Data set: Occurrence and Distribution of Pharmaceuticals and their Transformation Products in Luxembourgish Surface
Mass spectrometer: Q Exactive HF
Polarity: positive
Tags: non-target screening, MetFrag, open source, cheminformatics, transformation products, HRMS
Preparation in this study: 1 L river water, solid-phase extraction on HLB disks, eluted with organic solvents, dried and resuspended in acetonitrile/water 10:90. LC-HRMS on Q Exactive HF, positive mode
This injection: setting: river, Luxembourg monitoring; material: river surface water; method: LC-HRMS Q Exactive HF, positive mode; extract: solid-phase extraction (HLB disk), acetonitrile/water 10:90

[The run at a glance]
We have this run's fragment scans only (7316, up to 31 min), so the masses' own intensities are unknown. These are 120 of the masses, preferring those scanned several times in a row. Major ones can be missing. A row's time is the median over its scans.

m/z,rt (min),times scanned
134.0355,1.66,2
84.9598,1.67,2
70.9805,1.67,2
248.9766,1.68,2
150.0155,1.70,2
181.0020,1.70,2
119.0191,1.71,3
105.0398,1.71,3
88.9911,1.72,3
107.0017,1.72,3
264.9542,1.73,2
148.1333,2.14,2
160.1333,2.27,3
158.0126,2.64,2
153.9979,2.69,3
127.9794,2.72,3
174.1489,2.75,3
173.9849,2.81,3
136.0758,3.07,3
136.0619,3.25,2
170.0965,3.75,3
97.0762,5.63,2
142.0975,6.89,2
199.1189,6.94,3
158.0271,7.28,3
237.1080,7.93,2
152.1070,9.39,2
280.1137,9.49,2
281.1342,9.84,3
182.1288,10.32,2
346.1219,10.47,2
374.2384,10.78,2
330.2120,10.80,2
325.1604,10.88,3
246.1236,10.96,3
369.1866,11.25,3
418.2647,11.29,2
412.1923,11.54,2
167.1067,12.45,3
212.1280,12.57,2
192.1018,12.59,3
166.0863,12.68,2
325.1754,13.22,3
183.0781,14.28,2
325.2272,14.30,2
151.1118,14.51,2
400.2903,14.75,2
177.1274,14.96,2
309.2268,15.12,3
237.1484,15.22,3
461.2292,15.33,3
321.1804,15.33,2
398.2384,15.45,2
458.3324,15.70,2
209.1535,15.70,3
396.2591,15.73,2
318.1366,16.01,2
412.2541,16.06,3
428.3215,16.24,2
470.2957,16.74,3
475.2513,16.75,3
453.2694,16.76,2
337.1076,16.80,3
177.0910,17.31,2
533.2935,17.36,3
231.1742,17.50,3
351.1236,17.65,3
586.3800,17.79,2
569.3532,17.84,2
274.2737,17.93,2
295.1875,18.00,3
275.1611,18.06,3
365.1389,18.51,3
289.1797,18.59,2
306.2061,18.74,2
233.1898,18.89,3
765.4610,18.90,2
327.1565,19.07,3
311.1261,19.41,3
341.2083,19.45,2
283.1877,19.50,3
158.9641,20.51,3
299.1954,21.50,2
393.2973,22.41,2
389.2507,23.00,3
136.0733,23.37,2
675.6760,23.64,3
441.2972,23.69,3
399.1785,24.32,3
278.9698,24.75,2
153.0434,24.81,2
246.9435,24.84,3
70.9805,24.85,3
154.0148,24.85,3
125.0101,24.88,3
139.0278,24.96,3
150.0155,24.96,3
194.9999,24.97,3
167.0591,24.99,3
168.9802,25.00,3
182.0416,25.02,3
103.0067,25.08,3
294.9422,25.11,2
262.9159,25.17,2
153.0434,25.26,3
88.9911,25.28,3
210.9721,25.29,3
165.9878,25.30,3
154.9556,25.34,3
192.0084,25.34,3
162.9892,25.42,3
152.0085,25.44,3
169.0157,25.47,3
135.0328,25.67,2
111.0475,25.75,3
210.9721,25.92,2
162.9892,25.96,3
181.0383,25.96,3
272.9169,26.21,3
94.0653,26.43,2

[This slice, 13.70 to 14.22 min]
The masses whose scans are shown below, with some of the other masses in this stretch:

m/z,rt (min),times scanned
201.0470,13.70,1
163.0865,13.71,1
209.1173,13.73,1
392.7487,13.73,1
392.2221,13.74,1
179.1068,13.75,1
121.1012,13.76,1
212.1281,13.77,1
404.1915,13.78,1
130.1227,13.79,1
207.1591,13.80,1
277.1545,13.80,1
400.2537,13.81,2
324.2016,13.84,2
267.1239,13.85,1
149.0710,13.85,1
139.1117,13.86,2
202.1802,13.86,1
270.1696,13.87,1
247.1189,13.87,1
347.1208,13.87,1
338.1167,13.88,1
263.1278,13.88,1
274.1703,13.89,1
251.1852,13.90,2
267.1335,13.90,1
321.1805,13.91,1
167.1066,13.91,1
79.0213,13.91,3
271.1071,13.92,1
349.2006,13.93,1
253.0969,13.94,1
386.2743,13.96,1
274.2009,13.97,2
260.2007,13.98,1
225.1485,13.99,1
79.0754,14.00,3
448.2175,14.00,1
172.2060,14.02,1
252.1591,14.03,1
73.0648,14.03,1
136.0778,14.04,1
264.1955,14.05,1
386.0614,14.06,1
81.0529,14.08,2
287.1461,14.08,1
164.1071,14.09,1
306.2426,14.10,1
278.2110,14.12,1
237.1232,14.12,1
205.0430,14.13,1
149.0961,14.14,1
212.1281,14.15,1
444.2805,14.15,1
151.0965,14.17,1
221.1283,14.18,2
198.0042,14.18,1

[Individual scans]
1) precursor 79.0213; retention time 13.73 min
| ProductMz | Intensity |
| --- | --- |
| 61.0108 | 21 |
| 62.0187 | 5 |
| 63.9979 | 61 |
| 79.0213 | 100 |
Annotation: Dimethyl sulfoxide, C[S+](C)[O-]; C2H6OS, [M+H]+. No standard was run. (p = 0.90).
Assigned peaks:
79.0213 precursor
61.0108 C2H5S+
Structure candidates for C2H6OS [M+H]+, most likely first:
Dimethyl sulfoxide, C[S+](C)[O-] 0.90
not listed 0.10

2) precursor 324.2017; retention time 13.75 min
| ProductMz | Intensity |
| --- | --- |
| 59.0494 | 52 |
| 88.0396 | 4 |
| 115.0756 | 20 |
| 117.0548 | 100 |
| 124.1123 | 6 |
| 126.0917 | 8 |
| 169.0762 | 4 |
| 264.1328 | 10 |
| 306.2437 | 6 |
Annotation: C14H30NO7+; most likely C14H26O7 as [M+NH4]+. No structure assigned. (p = 0.78).
Assigned peaks:
117.0548 C5H9O3+
115.0756 C6H11O2+
59.0494 C3H7O+

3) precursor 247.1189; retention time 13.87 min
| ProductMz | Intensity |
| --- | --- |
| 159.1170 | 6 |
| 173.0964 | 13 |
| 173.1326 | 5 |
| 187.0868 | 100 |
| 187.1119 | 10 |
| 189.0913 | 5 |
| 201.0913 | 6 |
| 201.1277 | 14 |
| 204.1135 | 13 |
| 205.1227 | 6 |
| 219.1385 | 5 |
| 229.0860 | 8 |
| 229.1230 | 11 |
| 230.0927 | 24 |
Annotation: C12H15N4O2+; most likely C12H14N4O2 as [M+H]+. No structure assigned. (p = 0.85).
Assigned peaks:
230.0927 C12H12N3O2+
204.1135 C11H14N3O+
187.0868 C11H11N2O+

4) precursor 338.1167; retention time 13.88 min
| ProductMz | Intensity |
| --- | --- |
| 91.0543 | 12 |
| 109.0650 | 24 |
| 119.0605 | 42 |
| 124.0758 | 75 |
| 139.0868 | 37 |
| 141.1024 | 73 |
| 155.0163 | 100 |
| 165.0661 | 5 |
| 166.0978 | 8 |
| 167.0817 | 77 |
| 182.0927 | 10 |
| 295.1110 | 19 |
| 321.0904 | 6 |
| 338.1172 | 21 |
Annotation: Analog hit: Gliclazide | Cc1ccc(S(=O)(=O)NC(=O)NN2CC3CCCC3C2)cc1 | [M+H]+ | delta +13.9793 | +O -H2. So [M+H]+ of C15H19N3O4S. Likely change: CH2 oxidized to a carbonyl. Treat the relationship as a lead only.
Assigned peaks:
338.1172 precursor
182.0927 C8H12N3O2+
167.0817 C8H11N2O2+
166.0978 C8H12N3O+
165.0661 C8H9N2O2+
155.0163 C7H7O2S+
141.1024 C7H13N2O+
139.0868 C7H11N2O+
124.0758 C7H10NO+
119.0605 C7H7N2+
109.0650 C7H9O+
91.0543 C7H7+

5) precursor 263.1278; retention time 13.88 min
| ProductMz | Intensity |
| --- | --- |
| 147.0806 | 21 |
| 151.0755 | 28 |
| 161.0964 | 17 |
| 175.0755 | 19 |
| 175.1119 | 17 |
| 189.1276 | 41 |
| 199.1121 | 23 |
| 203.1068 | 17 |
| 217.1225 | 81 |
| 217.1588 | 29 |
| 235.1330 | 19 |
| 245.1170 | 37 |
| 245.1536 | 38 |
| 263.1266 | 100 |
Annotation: The ion is C15H19O4+. (p = 1.00).
Assigned peaks:
263.1266 precursor
245.1170 C15H17O3+
235.1330 C14H19O3+
217.1225 C14H17O2+
203.1068 C13H15O2+
199.1121 C14H15O+
189.1276 C13H17O+
175.1119 C12H15O+
175.0755 C11H11O2+
161.0964 C11H13O+
151.0755 C9H11O2+
147.0806 C10H11O+

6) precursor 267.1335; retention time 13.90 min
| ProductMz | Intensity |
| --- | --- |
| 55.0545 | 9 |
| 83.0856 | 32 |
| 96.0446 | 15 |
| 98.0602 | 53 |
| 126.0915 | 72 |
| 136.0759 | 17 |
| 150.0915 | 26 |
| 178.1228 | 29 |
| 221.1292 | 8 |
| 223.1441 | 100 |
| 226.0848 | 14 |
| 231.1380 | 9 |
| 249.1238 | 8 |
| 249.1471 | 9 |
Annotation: Tentative composition C13H19N2O4+. (p = 0.61).
Assigned peaks:
249.1238 C13H17N2O3+
223.1441 C12H19N2O2+
221.1292 C12H17N2O2+
178.1228 C11H16NO+
150.0915 C9H12NO+
136.0759 C8H10NO+
126.0915 C7H12NO+
98.0602 C5H8NO+
96.0446 C5H6NO+
83.0856 C6H11+
55.0545 C4H7+

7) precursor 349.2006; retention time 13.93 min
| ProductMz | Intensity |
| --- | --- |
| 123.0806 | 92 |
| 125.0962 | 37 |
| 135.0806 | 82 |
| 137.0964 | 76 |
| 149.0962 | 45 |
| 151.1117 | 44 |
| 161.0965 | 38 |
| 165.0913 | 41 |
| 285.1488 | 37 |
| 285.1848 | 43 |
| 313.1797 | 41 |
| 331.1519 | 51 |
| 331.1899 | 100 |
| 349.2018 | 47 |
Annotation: The ion is C20H29O5+. (p = 0.99).
Assigned peaks:
349.2018 precursor
331.1899 C20H27O4+
313.1797 C20H25O3+
285.1848 C19H25O2+
285.1488 C18H21O3+
165.0913 C10H13O2+
161.0965 C11H13O+
151.1117 C10H15O+
149.0962 C10H13O+
137.0964 C9H13O+
135.0806 C9H11O+
125.0962 C8H13O+
123.0806 C8H11O+

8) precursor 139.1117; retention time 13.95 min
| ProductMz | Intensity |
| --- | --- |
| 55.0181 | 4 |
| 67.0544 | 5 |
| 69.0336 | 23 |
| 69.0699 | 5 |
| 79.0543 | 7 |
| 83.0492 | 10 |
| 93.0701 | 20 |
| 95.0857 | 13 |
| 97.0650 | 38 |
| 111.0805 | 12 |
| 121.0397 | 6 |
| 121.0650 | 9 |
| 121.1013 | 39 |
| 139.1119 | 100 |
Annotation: The ion is C9H15O+. (p = 0.99).
Assigned peaks:
139.1119 precursor
121.1013 C9H13+
111.0805 C7H11O+
97.0650 C6H9O+
95.0857 C7H11+
93.0701 C7H9+
83.0492 C5H7O+
79.0543 C6H7+
69.0699 C5H9+
69.0336 C4H5O+
67.0544 C5H7+
55.0181 C3H3O+

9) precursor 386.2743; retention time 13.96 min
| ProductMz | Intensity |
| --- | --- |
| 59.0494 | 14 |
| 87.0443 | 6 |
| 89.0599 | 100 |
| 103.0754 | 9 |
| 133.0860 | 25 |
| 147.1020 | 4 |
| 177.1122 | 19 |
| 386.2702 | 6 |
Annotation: C17H40NO8+; most likely C17H36O8 as [M+NH4]+. No structure assigned. (p = 0.95).
Assigned peaks:
177.1122 C8H17O4+
147.1020 C7H15O3+
133.0860 C6H13O3+
103.0754 C5H11O2+
89.0599 C4H9O2+
87.0443 C4H7O2+
59.0494 C3H7O+
Structure candidates for C17H36O8 [M+NH4]+, most likely first:
CC(O)COC(C)COC(C)COCCOCCOCCOCCO (in silico) 0.07
CC(CO)OCC(C)OCC(C)OCCOCCOCCOCCO (in silico) 0.06
not listed 0.87

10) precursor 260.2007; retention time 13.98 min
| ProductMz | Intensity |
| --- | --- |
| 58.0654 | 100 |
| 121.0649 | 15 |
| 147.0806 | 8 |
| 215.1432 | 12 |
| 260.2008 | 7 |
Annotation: Venlafaxine, C17H27NO2, [M+H-H2O]+, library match (level 2). SMILES COc1ccc(C(CN(C)C)C2(O)CCCCC2)cc1.
Assigned peaks:
260.2008 precursor
215.1432 C15H19O+
147.0806 C10H11O+
121.0649 C8H9O+
58.0654 C3H8N+ dimethyliminium

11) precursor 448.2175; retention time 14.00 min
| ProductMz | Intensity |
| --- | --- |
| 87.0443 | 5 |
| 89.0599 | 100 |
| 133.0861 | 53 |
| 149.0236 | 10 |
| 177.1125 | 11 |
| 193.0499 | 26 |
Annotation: C20H34NO10+; most likely C20H30O10 as [M+NH4]+. No structure assigned. (p = 0.95).
Assigned peaks:
193.0499 C10H9O4+
177.1125 C8H17O4+
149.0236 C8H5O3+
133.0861 C6H13O3+
89.0599 C4H9O2+
87.0443 C4H7O2+
Structure candidates for C20H30O10 [M+NH4]+, most likely first:
O=C(OCCOCCOCCO)c1ccccc1C(=O)OCCOCCOCCO 0.43
O=C(OCCOCCOCCO)c1ccc(C(=O)OCCOCCOCCO)cc1 0.06
O=C(OCCOCCO)c1ccccc1C(=O)OCCOCCOCCOCCO (in silico) 0.05
not listed 0.46

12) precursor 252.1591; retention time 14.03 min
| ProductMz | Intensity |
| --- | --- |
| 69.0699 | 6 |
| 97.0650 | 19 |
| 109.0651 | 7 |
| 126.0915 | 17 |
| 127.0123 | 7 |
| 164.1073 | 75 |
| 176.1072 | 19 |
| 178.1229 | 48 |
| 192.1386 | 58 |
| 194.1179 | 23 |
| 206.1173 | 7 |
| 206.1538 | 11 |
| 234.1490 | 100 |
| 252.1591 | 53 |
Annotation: C14H22NO3+; most likely C14H21NO3 as [M+H]+. No structure assigned. (p = 0.84).
Assigned peaks:
252.1591 precursor
234.1490 C14H20NO2+
206.1538 C13H20NO+
206.1173 C12H16NO2+
194.1179 C11H16NO2+
192.1386 C12H18NO+
178.1229 C11H16NO+
176.1072 C11H14NO+
164.1073 C10H14NO+
126.0915 C7H12NO+
109.0651 C7H9O+
97.0650 C6H9O+
69.0699 C5H9+

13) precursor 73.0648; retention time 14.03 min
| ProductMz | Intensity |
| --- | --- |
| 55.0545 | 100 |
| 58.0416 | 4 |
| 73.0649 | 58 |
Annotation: C4H9O+; most likely C4H8O as [M+H]+. No structure assigned. (p = 0.95).
Assigned peaks:
73.0649 precursor
55.0545 C4H7+
Structure candidates for C4H8O [M+H]+, most likely first:
Butanone, CCC(C)=O 0.47
2-methylpropanal, CC(C)C=O 0.11
not listed 0.42

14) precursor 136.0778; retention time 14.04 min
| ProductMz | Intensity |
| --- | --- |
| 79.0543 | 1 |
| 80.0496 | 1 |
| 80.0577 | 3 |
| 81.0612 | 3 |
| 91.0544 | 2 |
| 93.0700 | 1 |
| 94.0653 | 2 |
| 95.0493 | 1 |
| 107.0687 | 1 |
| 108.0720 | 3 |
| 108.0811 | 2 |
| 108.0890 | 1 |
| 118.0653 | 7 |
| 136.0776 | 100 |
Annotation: Small ions: 118.0653 C8H8N+, 108.0811 C7H10N+, 95.0493 C6H7O+, 94.0653 C6H8N+, 93.0700 C7H9+, 91.0544 C7H7+, 80.0496 C5H6N+, 79.0543 C6H7+. No formula scored well. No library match.

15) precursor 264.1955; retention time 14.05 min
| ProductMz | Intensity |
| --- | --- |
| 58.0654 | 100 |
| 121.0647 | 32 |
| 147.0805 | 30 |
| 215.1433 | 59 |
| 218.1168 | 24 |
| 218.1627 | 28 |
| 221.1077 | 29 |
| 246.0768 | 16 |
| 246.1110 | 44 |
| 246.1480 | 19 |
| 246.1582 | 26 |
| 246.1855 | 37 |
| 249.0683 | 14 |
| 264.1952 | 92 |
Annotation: C16H26NO2+; most likely C16H25NO2 as [M+H]+. No structure assigned. (p = 0.77).
Assigned peaks:
264.1952 precursor
246.1855 C16H24NO+
215.1433 C15H19O+
147.0805 C10H11O+
121.0647 C8H9O+
58.0654 C3H8N+

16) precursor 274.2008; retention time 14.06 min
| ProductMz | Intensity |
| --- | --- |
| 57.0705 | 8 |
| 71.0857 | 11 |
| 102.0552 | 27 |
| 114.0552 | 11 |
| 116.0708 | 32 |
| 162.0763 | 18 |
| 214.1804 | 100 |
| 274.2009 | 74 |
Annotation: C14H28NO4+; most likely C14H27NO4 as [M+H]+. No structure assigned. (p = 0.96).
Assigned peaks:
274.2009 precursor
214.1804 C12H24NO2+
162.0763 C6H12NO4+
116.0708 C5H10NO2+
114.0552 C5H8NO2+
102.0552 C4H8NO2+
71.0857 C5H11+
57.0705 C4H9+
Structure candidates for C14H27NO4 [M+H]+, most likely first:
3-[2-carboxyethyl(octyl)amino]propanoic acid, CCCCCCCCN(CCC(=O)O)CCC(=O)O 0.36
3-[2-carboxyethyl(2-ethylhexyl)amino]propanoic acid, CCCCC(CC)CN(CCC(=O)O)CCC(=O)O 0.18
not listed 0.46

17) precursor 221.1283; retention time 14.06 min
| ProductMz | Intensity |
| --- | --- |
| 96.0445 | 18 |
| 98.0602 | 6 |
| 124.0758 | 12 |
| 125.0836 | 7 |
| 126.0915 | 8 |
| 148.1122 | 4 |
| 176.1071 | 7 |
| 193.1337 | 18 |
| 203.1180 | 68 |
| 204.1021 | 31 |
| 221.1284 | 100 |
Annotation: C12H17N2O2+; most likely C12H16N2O2 as [M+H]+. No structure assigned. (p = 0.87).
Assigned peaks:
221.1284 precursor
204.1021 C12H14NO2+
203.1180 C12H15N2O+
193.1337 C11H17N2O+
176.1071 C11H14NO+
148.1122 C10H14N+
126.0915 C7H12NO+
124.0758 C7H10NO+
98.0602 C5H8NO+
96.0445 C5H6NO+

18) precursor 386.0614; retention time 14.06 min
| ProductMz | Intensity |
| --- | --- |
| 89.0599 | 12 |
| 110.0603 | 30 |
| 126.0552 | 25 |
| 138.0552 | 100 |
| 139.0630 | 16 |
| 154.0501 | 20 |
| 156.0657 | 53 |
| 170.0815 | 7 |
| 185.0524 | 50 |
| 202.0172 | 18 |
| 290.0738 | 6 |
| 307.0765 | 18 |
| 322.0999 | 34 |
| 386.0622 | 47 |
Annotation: C15H14F2N3O5S+; most likely C15H13F2N3O5S as [M+H]+. No structure assigned. (p = 0.94).
Assigned peaks:
386.0622 precursor
322.0999 C15H14F2N3O3+
307.0765 C14H11F2N3O3+•
290.0738 C14H10F2N3O2+
202.0172 C7H8NO4S+
185.0524 C8H7F2N2O+
139.0630 C7H9NO2+•
138.0552 C7H8NO2+
126.0552 C6H8NO2+
110.0603 C6H8NO+
89.0599 C4H9O2+
Structure candidates for C15H13F2N3O5S [M+H]+, most likely first:
COc1c(CS(=O)(=O)c2nc3ccc(OC(F)F)cc3[nH]2)[nH]ccc1=O (in silico) 0.18
not listed 0.82

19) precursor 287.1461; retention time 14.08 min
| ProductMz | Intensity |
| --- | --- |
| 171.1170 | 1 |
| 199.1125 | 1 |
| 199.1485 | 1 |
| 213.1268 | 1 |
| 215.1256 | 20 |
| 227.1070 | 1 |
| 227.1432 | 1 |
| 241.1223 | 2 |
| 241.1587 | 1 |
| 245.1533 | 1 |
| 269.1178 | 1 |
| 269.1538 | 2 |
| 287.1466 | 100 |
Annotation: Tentative composition C12H24NaO6+. (p = 0.59).
Assigned peaks:
287.1466 precursor
215.1256 C9H20NaO4+

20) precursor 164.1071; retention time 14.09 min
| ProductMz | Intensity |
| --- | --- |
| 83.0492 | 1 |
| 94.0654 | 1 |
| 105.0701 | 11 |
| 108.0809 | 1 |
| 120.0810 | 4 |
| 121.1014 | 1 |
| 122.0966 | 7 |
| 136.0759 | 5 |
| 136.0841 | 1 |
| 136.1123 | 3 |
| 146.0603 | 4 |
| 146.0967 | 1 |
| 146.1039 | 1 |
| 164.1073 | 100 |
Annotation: The ion is C10H14NO+. (p = 1.00).
Assigned peaks:
164.1073 precursor
146.0967 C10H12N+
136.1123 C9H14N+
136.0759 C8H10NO+
122.0966 C8H12N+
121.1014 C9H13+
120.0810 C8H10N+
108.0809 C7H10N+
105.0701 C8H9+
94.0654 C6H8N+
83.0492 C5H7O+

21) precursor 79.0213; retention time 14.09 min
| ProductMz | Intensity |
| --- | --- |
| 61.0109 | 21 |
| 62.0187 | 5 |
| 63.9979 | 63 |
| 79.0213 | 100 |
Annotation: Dimethyl sulfoxide, C[S+](C)[O-]; C2H6OS, [M+H]+. No standard was run. (p = 0.90).
Assigned peaks:
79.0213 precursor
61.0109 C2H5S+
Structure candidates for C2H6OS [M+H]+, most likely first:
Dimethyl sulfoxide, C[S+](C)[O-] 0.90
not listed 0.10

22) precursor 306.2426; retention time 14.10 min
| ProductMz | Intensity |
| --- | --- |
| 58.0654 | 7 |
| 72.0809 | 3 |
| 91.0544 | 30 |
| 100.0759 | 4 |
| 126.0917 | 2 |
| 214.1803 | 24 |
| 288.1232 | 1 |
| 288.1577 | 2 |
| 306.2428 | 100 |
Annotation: The ion is C19H32NO2+. (p = 1.00).
Assigned peaks:
306.2428 precursor
214.1803 C12H24NO2+
126.0917 C7H12NO+
100.0759 C5H10NO+
91.0544 C7H7+
72.0809 C4H10N+
58.0654 C3H8N+

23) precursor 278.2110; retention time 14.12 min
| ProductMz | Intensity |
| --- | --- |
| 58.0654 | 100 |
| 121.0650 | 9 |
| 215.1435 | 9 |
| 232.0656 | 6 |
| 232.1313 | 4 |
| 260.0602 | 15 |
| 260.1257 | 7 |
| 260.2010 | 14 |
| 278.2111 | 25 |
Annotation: Losses from the precursor: H2O to 260.2010. Tentative formulas, best first: C17H28NO2+ 0.91. If right, neutral C17H27NO2, [M+H]+. If C17H28NO2+: peaks explained: 260.2010 C17H26NO+, 215.1435 C15H19O+, 121.0650 C8H9O+, 58.0654 C3H8N+. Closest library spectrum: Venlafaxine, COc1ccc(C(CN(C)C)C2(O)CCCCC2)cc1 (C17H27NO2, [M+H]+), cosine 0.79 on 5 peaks; too weak to name it.

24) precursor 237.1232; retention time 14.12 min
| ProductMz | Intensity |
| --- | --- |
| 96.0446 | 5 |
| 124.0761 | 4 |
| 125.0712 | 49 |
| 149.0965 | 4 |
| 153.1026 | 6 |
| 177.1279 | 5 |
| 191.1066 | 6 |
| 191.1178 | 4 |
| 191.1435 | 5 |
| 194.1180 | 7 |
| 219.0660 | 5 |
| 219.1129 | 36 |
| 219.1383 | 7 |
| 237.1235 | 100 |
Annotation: Tentative composition C12H17N2O3+. (p = 0.63).
Assigned peaks:
237.1235 precursor
219.1129 C12H15N2O2+
194.1180 C11H16NO2+
191.1178 C11H15N2O+
153.1026 C8H13N2O+
149.0965 C10H13O+
125.0712 C6H9N2O+
124.0761 C7H10NO+
96.0446 C5H6NO+

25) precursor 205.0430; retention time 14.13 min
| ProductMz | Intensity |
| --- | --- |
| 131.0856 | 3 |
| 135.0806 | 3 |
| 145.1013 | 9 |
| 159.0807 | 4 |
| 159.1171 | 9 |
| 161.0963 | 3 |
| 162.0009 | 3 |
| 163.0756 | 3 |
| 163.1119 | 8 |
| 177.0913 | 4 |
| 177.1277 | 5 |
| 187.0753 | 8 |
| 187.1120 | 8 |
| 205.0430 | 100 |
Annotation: No formula scored well. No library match.

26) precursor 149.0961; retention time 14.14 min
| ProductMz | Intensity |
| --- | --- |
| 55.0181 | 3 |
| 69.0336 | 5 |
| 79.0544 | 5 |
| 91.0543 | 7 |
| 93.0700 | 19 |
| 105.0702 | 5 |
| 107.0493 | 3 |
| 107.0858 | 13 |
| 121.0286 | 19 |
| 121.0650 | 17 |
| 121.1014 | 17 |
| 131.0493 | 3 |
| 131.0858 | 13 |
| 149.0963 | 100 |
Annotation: The ion is C10H13O+. (p = 1.00).
Assigned peaks:
149.0963 precursor
131.0858 C10H11+
121.1014 C9H13+
121.0650 C8H9O+
107.0858 C8H11+
107.0493 C7H7O+
105.0702 C8H9+
93.0700 C7H9+
91.0543 C7H7+
79.0544 C6H7+
69.0336 C4H5O+
55.0181 C3H3O+

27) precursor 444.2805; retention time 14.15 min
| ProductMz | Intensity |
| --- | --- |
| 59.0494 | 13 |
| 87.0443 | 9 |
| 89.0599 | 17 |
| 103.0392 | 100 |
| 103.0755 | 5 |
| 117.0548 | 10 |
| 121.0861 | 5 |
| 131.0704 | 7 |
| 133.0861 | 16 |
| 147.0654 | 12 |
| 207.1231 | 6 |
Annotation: C19H42NO10+; most likely C19H38O10 as [M+NH4]+. No structure assigned. (p = 0.98).
Assigned peaks:
207.1231 C9H19O5+
147.0654 C6H11O4+
133.0861 C6H13O3+
131.0704 C6H11O3+
121.0861 C5H13O3+
117.0548 C5H9O3+
103.0755 C5H11O2+
103.0392 C4H7O3+
89.0599 C4H9O2+
87.0443 C4H7O2+
59.0494 C3H7O+
Structure candidates for C19H38O10 [M+NH4]+, most likely first:
CC(C)(C)OC(=O)COCCOCCOCCOCCOCCOCCOCO (in silico) 0.16
not listed 0.84

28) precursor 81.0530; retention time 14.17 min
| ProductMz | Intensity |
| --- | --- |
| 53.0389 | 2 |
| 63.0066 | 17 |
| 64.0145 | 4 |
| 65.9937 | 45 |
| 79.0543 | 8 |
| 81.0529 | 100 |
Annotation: Tentative composition C5H6N+. The selected precursor is its M+1 isotope peak.

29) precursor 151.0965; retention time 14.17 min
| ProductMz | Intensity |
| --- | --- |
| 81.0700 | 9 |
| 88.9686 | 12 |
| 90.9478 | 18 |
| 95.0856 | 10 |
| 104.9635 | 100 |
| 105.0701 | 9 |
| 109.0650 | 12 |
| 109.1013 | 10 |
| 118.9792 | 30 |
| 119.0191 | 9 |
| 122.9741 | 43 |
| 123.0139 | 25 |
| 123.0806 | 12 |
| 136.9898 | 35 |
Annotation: C6H15O4+; most likely C6H14O4 as [M+H]+. No structure assigned. Some main peaks are unassigned, so the spectrum may be mixed.

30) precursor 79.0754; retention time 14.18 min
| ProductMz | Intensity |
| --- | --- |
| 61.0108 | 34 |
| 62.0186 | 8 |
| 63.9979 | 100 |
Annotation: Tentative composition C3H11O2+. This ion alone may not settle the call.

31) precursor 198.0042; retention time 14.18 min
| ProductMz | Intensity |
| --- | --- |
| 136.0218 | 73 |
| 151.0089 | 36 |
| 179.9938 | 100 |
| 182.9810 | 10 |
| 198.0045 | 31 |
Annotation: C8H8NOS2+; most likely C8H7NOS2 as [M+H]+. No structure assigned. (p = 0.89). Likely class: Benzothiazoles.
Assigned peaks:
198.0045 precursor
182.9810 C7H5NOS2+•
179.9938 C8H6NS2+
151.0089 C7H5NOS+•
136.0218 C7H6NS+
Structure candidates for C8H7NOS2 [M+H]+, most likely first:
2-methylsulfinyl-1,3-benzothiazole, CS(=O)c1nc2ccccc2s1 (in silico) 0.21
not listed 0.79

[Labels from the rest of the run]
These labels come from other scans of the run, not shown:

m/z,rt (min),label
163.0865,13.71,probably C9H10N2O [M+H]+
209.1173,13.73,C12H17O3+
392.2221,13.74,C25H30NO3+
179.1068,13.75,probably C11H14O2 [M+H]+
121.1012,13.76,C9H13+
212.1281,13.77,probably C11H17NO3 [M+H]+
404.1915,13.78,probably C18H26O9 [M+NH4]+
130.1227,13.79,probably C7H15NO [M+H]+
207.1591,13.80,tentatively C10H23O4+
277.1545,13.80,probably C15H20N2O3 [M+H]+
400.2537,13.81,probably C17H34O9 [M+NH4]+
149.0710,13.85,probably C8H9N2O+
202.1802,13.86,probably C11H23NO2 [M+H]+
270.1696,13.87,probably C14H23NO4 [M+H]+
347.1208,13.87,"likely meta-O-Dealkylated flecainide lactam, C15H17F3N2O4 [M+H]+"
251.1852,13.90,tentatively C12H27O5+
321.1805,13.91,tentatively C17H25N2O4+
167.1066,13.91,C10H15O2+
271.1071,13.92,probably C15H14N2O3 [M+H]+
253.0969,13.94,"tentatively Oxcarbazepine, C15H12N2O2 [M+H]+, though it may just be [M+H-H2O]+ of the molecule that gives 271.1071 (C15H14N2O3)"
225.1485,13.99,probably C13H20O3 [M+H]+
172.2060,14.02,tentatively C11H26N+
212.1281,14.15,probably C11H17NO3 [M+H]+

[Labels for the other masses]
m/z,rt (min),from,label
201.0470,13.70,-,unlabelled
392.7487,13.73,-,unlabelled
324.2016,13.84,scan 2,probably C14H26O7 [M+NH4]+
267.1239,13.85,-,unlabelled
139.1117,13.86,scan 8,C9H15O+
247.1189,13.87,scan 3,probably C12H14N4O2 [M+H]+
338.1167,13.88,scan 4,probably C15H19N3O4S [M+H]+
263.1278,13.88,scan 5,C15H19O4+
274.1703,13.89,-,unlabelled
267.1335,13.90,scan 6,tentatively C13H19N2O4+
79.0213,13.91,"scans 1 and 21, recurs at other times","Dimethyl sulfoxide, C2H6OS [M+H]+, usually a lab contaminant (perhaps background, or a peak's tail)"
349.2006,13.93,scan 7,C20H29O5+
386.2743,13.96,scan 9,probably C17H36O8 [M+NH4]+
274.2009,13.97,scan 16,probably C14H27NO4 [M+H]+
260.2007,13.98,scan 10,"putatively Venlafaxine, C17H27NO2 [M+H-H2O]+"
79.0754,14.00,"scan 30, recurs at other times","tentatively C3H11O2+ (perhaps background, or a peak's tail)"
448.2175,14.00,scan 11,probably C20H30O10 [M+NH4]+
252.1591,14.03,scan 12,probably C14H21NO3 [M+H]+
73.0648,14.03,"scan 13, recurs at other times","probably C4H8O [M+H]+ (perhaps background, or a peak's tail)"
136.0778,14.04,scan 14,unlabelled
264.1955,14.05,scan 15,probably C16H25NO2 [M+H]+
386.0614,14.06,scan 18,probably C15H13F2N3O5S [M+H]+
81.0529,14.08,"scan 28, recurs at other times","perhaps an isotope peak of C5H6N+ (perhaps background, or a peak's tail)"
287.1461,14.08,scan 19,tentatively C12H24NaO6+
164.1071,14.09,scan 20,C10H14NO+
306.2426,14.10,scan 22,C19H32NO2+
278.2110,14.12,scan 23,unlabelled
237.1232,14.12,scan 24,tentatively C12H17N2O3+
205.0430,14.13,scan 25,unlabelled
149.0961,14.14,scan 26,C10H13O+
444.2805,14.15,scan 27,probably C19H38O10 [M+NH4]+
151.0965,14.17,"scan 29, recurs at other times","probably C6H14O4 [M+H]+ (the spectrum may be mixed) (perhaps background, or a peak's tail)"
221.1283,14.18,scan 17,probably C12H16N2O2 [M+H]+
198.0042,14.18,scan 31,probably C8H7NOS2 [M+H]+